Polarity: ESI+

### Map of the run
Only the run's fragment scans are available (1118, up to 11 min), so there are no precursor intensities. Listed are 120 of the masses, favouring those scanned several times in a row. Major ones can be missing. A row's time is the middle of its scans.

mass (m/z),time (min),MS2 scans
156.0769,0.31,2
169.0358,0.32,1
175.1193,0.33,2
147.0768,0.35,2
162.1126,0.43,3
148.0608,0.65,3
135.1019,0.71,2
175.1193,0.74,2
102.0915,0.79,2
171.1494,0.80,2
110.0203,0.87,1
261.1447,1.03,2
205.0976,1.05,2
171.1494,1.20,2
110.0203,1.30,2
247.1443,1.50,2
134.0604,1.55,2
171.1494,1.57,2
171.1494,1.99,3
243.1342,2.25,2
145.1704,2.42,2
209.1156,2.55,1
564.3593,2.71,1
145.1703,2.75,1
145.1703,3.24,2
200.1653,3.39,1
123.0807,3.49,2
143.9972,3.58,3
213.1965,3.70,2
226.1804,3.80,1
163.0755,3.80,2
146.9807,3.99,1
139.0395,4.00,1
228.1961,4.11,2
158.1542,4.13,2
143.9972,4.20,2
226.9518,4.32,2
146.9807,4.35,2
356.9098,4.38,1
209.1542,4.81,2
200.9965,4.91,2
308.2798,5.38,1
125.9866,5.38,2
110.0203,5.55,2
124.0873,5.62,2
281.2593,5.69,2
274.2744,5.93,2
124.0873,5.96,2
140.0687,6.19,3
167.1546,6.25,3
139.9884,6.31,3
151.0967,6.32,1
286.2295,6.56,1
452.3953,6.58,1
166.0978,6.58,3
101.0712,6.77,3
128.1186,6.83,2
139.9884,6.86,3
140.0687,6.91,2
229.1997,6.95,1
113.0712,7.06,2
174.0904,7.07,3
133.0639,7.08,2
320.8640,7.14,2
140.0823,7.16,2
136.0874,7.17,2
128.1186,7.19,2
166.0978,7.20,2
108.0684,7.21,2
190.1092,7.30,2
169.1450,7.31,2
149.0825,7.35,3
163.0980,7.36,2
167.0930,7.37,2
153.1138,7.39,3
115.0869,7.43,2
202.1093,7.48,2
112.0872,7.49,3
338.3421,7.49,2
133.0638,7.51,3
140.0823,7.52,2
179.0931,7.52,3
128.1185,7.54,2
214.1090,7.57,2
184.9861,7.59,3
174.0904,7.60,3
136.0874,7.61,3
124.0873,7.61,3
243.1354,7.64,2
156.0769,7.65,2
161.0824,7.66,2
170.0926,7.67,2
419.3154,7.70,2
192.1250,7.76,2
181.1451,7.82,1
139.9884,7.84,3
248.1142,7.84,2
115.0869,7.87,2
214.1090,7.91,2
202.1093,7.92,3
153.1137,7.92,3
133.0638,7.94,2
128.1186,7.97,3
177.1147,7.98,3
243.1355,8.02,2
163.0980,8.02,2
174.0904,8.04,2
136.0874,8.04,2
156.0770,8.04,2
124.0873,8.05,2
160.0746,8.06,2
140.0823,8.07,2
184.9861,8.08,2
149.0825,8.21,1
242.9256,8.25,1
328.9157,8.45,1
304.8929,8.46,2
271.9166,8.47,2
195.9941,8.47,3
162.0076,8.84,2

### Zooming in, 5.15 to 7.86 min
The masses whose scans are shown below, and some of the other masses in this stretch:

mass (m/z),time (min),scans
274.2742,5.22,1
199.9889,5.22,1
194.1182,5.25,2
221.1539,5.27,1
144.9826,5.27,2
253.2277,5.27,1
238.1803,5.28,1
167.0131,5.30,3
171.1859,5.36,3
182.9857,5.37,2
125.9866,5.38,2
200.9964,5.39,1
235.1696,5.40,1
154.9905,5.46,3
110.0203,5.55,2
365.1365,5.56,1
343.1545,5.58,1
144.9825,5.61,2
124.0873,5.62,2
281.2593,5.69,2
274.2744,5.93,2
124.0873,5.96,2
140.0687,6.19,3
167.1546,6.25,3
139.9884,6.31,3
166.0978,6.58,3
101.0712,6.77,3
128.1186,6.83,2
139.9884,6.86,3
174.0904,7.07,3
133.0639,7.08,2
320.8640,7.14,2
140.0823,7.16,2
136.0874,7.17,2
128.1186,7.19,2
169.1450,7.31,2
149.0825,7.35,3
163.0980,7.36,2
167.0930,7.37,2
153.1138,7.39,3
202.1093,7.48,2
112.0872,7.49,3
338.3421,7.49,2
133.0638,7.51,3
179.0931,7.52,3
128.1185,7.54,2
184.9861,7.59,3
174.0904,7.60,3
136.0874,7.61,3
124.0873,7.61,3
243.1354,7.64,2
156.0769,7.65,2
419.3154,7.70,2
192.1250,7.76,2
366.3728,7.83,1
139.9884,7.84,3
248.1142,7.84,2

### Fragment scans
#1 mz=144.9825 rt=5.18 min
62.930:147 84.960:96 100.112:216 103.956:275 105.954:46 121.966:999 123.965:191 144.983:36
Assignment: Likely inorganic or metal-containing ion. Confidence 0.80.

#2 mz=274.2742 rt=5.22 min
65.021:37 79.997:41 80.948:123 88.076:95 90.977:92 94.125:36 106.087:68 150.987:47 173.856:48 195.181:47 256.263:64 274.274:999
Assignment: Ion formula C16H36NO2+; adduct and structure open. This scan alone may not settle the call.

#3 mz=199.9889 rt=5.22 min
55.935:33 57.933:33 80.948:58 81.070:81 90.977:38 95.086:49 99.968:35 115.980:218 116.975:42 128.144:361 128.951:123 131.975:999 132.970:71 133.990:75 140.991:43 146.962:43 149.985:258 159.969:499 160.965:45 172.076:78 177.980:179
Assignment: Likely inorganic or metal-containing ion. Confidence 0.80.

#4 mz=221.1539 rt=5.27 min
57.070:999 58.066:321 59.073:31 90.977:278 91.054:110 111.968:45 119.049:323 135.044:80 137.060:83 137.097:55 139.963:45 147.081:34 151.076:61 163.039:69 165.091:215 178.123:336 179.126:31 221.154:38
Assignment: Likely 2,6-Di-tert-butyl-1,4-benzoquinone, CC(C)(C)C1=CC(=O)C=C(C(C)(C)C)C1=O (C14H20O2, [M+H]+). Confidence 0.83.
Assigned peaks: 57.070 = C4H9+ (piece *C(C)(C)C); 91.054 = C7H7+; 119.049 = C8H7O+; 135.044 = C8H7O2+; 137.060 = C8H9O2+; 137.097 = C9H13O+; 151.076 = C9H11O2+; 165.091 = C10H13O2+ (piece *C1=CC(=O)C=C(C(C)(C)C)C1=O); 221.154 = C14H21O2+ precursor
Possible structures for C14H20O2 [M+H]+ (probability): 2,6-Di-tert-butyl-1,4-benzoquinone, CC(C)(C)C1=CC(=O)C=C(C(C)(C)C)C1=O 0.83; CC(C)(C)C1=CC(=O)C(C(C)(C)C)=CC1=O 0.07; not listed 0.10

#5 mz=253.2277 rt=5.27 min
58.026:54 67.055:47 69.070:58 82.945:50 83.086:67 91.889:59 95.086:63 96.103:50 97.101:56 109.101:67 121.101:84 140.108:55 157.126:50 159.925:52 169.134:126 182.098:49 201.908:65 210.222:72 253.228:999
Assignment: Ion formula probably C15H29N2O+. Confidence 0.74.
Assigned peaks: 67.055 = C5H7+; 69.070 = C5H9+; 83.086 = C6H11+; 95.086 = C7H11+; 97.101 = C7H13+; 109.101 = C8H13+; 121.101 = C9H13+; 140.108 = C8H14NO+; 169.134 = C9H17N2O+; 210.222 = C14H28N+; 253.228 = C15H29N2O+ precursor
Possible structures for C15H28N2O [M+H]+ (probability): bis(4-ethylpiperidin-1-yl)methanone, CCC1CCN(C(=O)N2CCC(CC)CC2)CC1 0.13; bis(3-ethylpiperidin-1-yl)methanone, CCC1CCCN(C(=O)N2CCCC(CC)C2)C1 0.08; 2-[2-[(E)-dec-6-enyl]-2,4-dihydroimidazol-3-yl]ethanol, CCCC=CCCCCCC1N=CCN1CCO 0.03; not listed 0.76

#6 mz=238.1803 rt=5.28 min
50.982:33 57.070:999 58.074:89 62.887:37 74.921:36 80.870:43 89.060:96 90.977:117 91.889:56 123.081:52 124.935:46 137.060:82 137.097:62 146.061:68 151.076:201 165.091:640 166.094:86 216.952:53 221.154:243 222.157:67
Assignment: Appears at about the same time as scan 4, and together they fit one molecule, C14H20O2, as [M+H]+ there and [M+NH4]+ here. Tentatively 2,6-Di-tert-butyl-1,4-benzoquinone, CC(C)(C)C1=CC(=O)C=C(C(C)(C)C)C1=O (C14H20O2, [M+NH4]+). Confidence 0.62.
Assigned peaks: 57.070 = C4H9+; 123.081 = C8H11O+; 137.060 = C8H9O2+; 137.097 = C9H13O+; 151.076 = C9H11O2+; 165.091 = C10H13O2+; 221.154 = C14H21O2+
Possible structures for C14H20O2 [M+NH4]+ (probability): 2,6-Di-tert-butyl-1,4-benzoquinone, CC(C)(C)C1=CC(=O)C=C(C(C)(C)C)C1=O 0.62; CC(C)(C)C1=CC(=O)C(C(C)(C)C)=CC1=O 0.12; not listed 0.26

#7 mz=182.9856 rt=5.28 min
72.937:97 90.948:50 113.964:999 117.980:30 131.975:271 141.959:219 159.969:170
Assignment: Likely inorganic or metal-containing ion. Confidence 0.80.

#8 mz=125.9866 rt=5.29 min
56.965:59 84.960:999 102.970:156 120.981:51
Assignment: Reads as calcium adduct ion (CaC3H4NO2+). Confidence 0.65.

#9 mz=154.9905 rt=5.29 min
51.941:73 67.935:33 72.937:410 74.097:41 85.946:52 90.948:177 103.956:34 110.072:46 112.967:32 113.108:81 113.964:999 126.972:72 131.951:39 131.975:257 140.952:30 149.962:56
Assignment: Likely inorganic or metal-containing ion. Confidence 0.80.

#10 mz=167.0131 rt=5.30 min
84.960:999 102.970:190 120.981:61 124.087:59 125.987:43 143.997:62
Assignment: Likely inorganic or metal-containing ion. Confidence 0.80.

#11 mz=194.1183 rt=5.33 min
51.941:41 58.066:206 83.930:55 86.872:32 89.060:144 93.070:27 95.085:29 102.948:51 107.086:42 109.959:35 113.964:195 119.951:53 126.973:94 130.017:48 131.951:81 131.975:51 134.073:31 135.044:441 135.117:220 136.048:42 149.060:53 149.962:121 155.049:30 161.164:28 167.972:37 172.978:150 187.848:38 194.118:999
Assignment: Likely formula C11H15NO2 ([M+H]+, ion C11H16NO2+). This scan alone may not settle the call. Confidence 0.75.
Assigned peaks: 58.066 = C3H8N+; 93.070 = C7H9+; 95.085 = C7H11+; 107.086 = C8H11+; 135.044 = C8H7O2+; 135.117 = C10H15+; 149.060 = C9H9O2+; 194.118 = C11H16NO2+ precursor

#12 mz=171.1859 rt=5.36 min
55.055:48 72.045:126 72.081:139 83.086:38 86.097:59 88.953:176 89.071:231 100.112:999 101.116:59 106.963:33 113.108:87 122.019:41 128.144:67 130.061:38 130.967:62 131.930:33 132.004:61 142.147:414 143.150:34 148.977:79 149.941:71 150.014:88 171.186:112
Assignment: Likely formula C10H22N2 ([M+H]+, ion C10H23N2+). Confidence 0.87.
Assigned peaks: 55.055 = C4H7+; 72.081 = C4H10N+; 86.097 = C5H12N+; 100.112 = C6H14N+; 113.108 = C6H13N2+; 128.144 = C8H18N+; 171.186 = C10H23N2+ precursor
Possible structures for C10H22N2 [M+H]+ (probability): N,N,N',N'-tetraethylethene-1,2-diamine, CCN(C=CN(CC)CC)CC 0.17; not listed 0.83

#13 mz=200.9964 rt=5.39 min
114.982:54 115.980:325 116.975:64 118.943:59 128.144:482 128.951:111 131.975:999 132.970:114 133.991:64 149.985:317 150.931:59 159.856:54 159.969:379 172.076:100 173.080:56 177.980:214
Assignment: Likely inorganic or metal-containing ion. Confidence 0.80.

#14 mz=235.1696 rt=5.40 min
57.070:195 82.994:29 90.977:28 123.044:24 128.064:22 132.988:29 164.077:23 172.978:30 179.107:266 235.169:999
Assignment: Likely 3,5-Ditert-butyl-4-hydroxybenzaldehyde, CC(C)(C)c1cc(C=O)cc(C(C)(C)C)c1O (C15H22O2, [M+H]+). Confidence 0.86.
Assigned peaks: 57.070 = C4H9+ (piece *C(C)(C)C); 123.044 = C7H7O2+; 179.107 = C11H15O2+ (piece *c1cc(C=O)cc(C(C)(C)C)c1O); 235.169 = C15H23O2+ precursor
Possible structures for C15H22O2 [M+H]+ (probability): 3,5-Ditert-butyl-4-hydroxybenzaldehyde, CC(C)(C)c1cc(C=O)cc(C(C)(C)C)c1O 0.86; 3,5-Di-tert-butylsalicylaldehyde, CC(C)(C)c1cc(C=O)c(O)c(C(C)(C)C)c1 0.06; not listed 0.08

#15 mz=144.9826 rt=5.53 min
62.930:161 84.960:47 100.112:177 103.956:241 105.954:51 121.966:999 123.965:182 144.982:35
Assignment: Likely inorganic or metal-containing ion. Confidence 0.80.

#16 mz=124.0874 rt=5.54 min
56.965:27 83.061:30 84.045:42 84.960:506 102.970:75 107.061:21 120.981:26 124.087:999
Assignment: Ion formula probably C6H10N3+. This spectrum alone may not be enough to confirm it.

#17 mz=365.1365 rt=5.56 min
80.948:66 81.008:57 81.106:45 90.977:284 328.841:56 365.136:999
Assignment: Ion formula C20H22NaO5+; adduct and structure open. Another ion of the same compound would help confirm this.

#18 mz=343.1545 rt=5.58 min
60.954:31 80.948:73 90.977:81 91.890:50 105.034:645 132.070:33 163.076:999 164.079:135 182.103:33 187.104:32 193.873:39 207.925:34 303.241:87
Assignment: Tentatively Di(propylene glycol) dibenzoate, CC(COCC(C)OC(=O)c1ccccc1)OC(=O)c1ccccc1 or a related isomer (C20H22O5, [M+H]+). This scan alone may not settle the call. Confidence 0.54.
Assigned peaks: 105.034 = C7H5O+; 163.076 = C10H11O2+
Possible structures for C20H22O5 [M+H]+ (probability): Di(propylene glycol) dibenzoate, CC(COCC(C)OC(=O)c1ccccc1)OC(=O)c1ccccc1 0.39; 2-(2-benzoyloxypropoxy)propyl benzoate, CC(COC(=O)c1ccccc1)OCC(C)OC(=O)c1ccccc1 0.20; 3-(3-benzoyloxypropoxy)propyl benzoate, O=C(OCCCOCCCOC(=O)c1ccccc1)c1ccccc1 0.09; not listed 0.32

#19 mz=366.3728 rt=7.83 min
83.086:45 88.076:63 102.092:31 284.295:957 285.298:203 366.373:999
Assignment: Likely N-cyclohexyloctadecanamide, CCCCCCCCCCCCCCCCCC(=O)NC1CCCCC1 or a close isomer (C24H47NO, [M+H]+). Confidence 0.77. Likely class: Fatty Acyls.
Assigned peaks: 83.086 = C6H11+; 88.076 = C4H10NO+; 284.295 = C18H38NO+; 366.373 = C24H48NO+ precursor

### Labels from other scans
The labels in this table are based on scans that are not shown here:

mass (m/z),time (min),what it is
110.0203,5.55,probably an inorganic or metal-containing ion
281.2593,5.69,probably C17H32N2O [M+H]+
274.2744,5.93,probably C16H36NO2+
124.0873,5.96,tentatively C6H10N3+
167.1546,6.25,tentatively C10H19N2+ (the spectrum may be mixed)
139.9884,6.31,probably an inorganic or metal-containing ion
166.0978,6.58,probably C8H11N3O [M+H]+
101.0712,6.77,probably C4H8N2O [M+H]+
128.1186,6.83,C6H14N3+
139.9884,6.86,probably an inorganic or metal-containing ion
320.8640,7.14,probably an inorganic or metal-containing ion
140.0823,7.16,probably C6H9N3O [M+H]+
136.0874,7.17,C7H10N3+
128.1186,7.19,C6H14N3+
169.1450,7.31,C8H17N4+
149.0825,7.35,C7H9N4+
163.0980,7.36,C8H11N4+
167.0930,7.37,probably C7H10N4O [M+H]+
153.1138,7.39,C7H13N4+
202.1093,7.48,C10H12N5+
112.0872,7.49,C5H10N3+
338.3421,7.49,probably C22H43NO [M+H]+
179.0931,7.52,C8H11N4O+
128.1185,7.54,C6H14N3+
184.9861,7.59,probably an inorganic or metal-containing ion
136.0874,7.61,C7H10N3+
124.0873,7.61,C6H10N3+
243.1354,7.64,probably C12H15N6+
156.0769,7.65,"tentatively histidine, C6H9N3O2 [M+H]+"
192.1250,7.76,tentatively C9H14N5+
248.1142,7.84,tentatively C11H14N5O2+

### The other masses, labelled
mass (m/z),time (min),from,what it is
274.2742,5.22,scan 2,probably C16H36NO2+
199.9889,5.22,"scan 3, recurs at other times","probably an inorganic or metal-containing ion (perhaps background, or a peak's tail)"
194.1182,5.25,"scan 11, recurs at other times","probably C11H15NO2 [M+H]+ (perhaps background, or a peak's tail)"
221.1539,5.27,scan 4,"likely 2,6-Di-tert-butyl-1,4-benzoquinone, C14H20O2 [M+H]+, usually a lab contaminant"
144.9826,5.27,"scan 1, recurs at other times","probably an inorganic or metal-containing ion (perhaps background, or a peak's tail)"
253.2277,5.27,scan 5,tentatively C15H29N2O+
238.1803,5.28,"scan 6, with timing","probably [M+NH4]+ of the molecule that gives 221.1539 (likely 2,6-Di-tert-butyl-1,4-benzoquinone), usually a lab contaminant"
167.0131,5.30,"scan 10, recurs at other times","probably an inorganic or metal-containing ion (perhaps background, or a peak's tail)"
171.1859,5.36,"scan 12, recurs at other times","probably C10H22N2 [M+H]+ (perhaps background, or a peak's tail)"
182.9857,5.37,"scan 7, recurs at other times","probably an inorganic or metal-containing ion (perhaps background, or a peak's tail)"
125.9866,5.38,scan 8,probably a calcium adduct ion
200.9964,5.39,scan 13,probably an inorganic or metal-containing ion
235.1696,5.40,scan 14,"likely 3,5-Ditert-butyl-4-hydroxybenzaldehyde, C15H22O2 [M+H]+, usually a lab contaminant"
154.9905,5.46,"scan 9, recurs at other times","probably an inorganic or metal-containing ion (perhaps background, or a peak's tail)"
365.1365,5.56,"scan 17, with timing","probably [M+Na]+ of the molecule that gives 343.1545 (tentatively Di(propylene glycol) dibenzoate or an isomer), usually a lab contaminant"
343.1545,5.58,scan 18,"tentatively Di(propylene glycol) dibenzoate or an isomer, C20H22O5 [M+H]+, usually a lab contaminant"
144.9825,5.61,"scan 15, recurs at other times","probably an inorganic or metal-containing ion (perhaps background, or a peak's tail)"
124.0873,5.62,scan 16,tentatively C6H10N3+
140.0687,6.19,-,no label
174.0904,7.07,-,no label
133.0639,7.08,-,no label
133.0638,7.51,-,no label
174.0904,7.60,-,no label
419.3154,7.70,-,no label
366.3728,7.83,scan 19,"likely N-cyclohexyloctadecanamide or an isomer, C24H47NO [M+H]+, usually a lab contaminant"
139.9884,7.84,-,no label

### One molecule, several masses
- At 5.27 min, 2 masses probably come from one molecule, likely 2,6-Di-tert-butyl-1,4-benzoquinone (C14H20O2), usually a lab contaminant: 221.1539 [M+H]+ and 238.1803 [M+NH4]+.
- At 5.58 min, 2 masses probably come from one molecule, tentatively Di(propylene glycol) dibenzoate or an isomer (C20H22O5), usually a lab contaminant: 343.1545 [M+H]+ and 365.1365 [M+Na]+.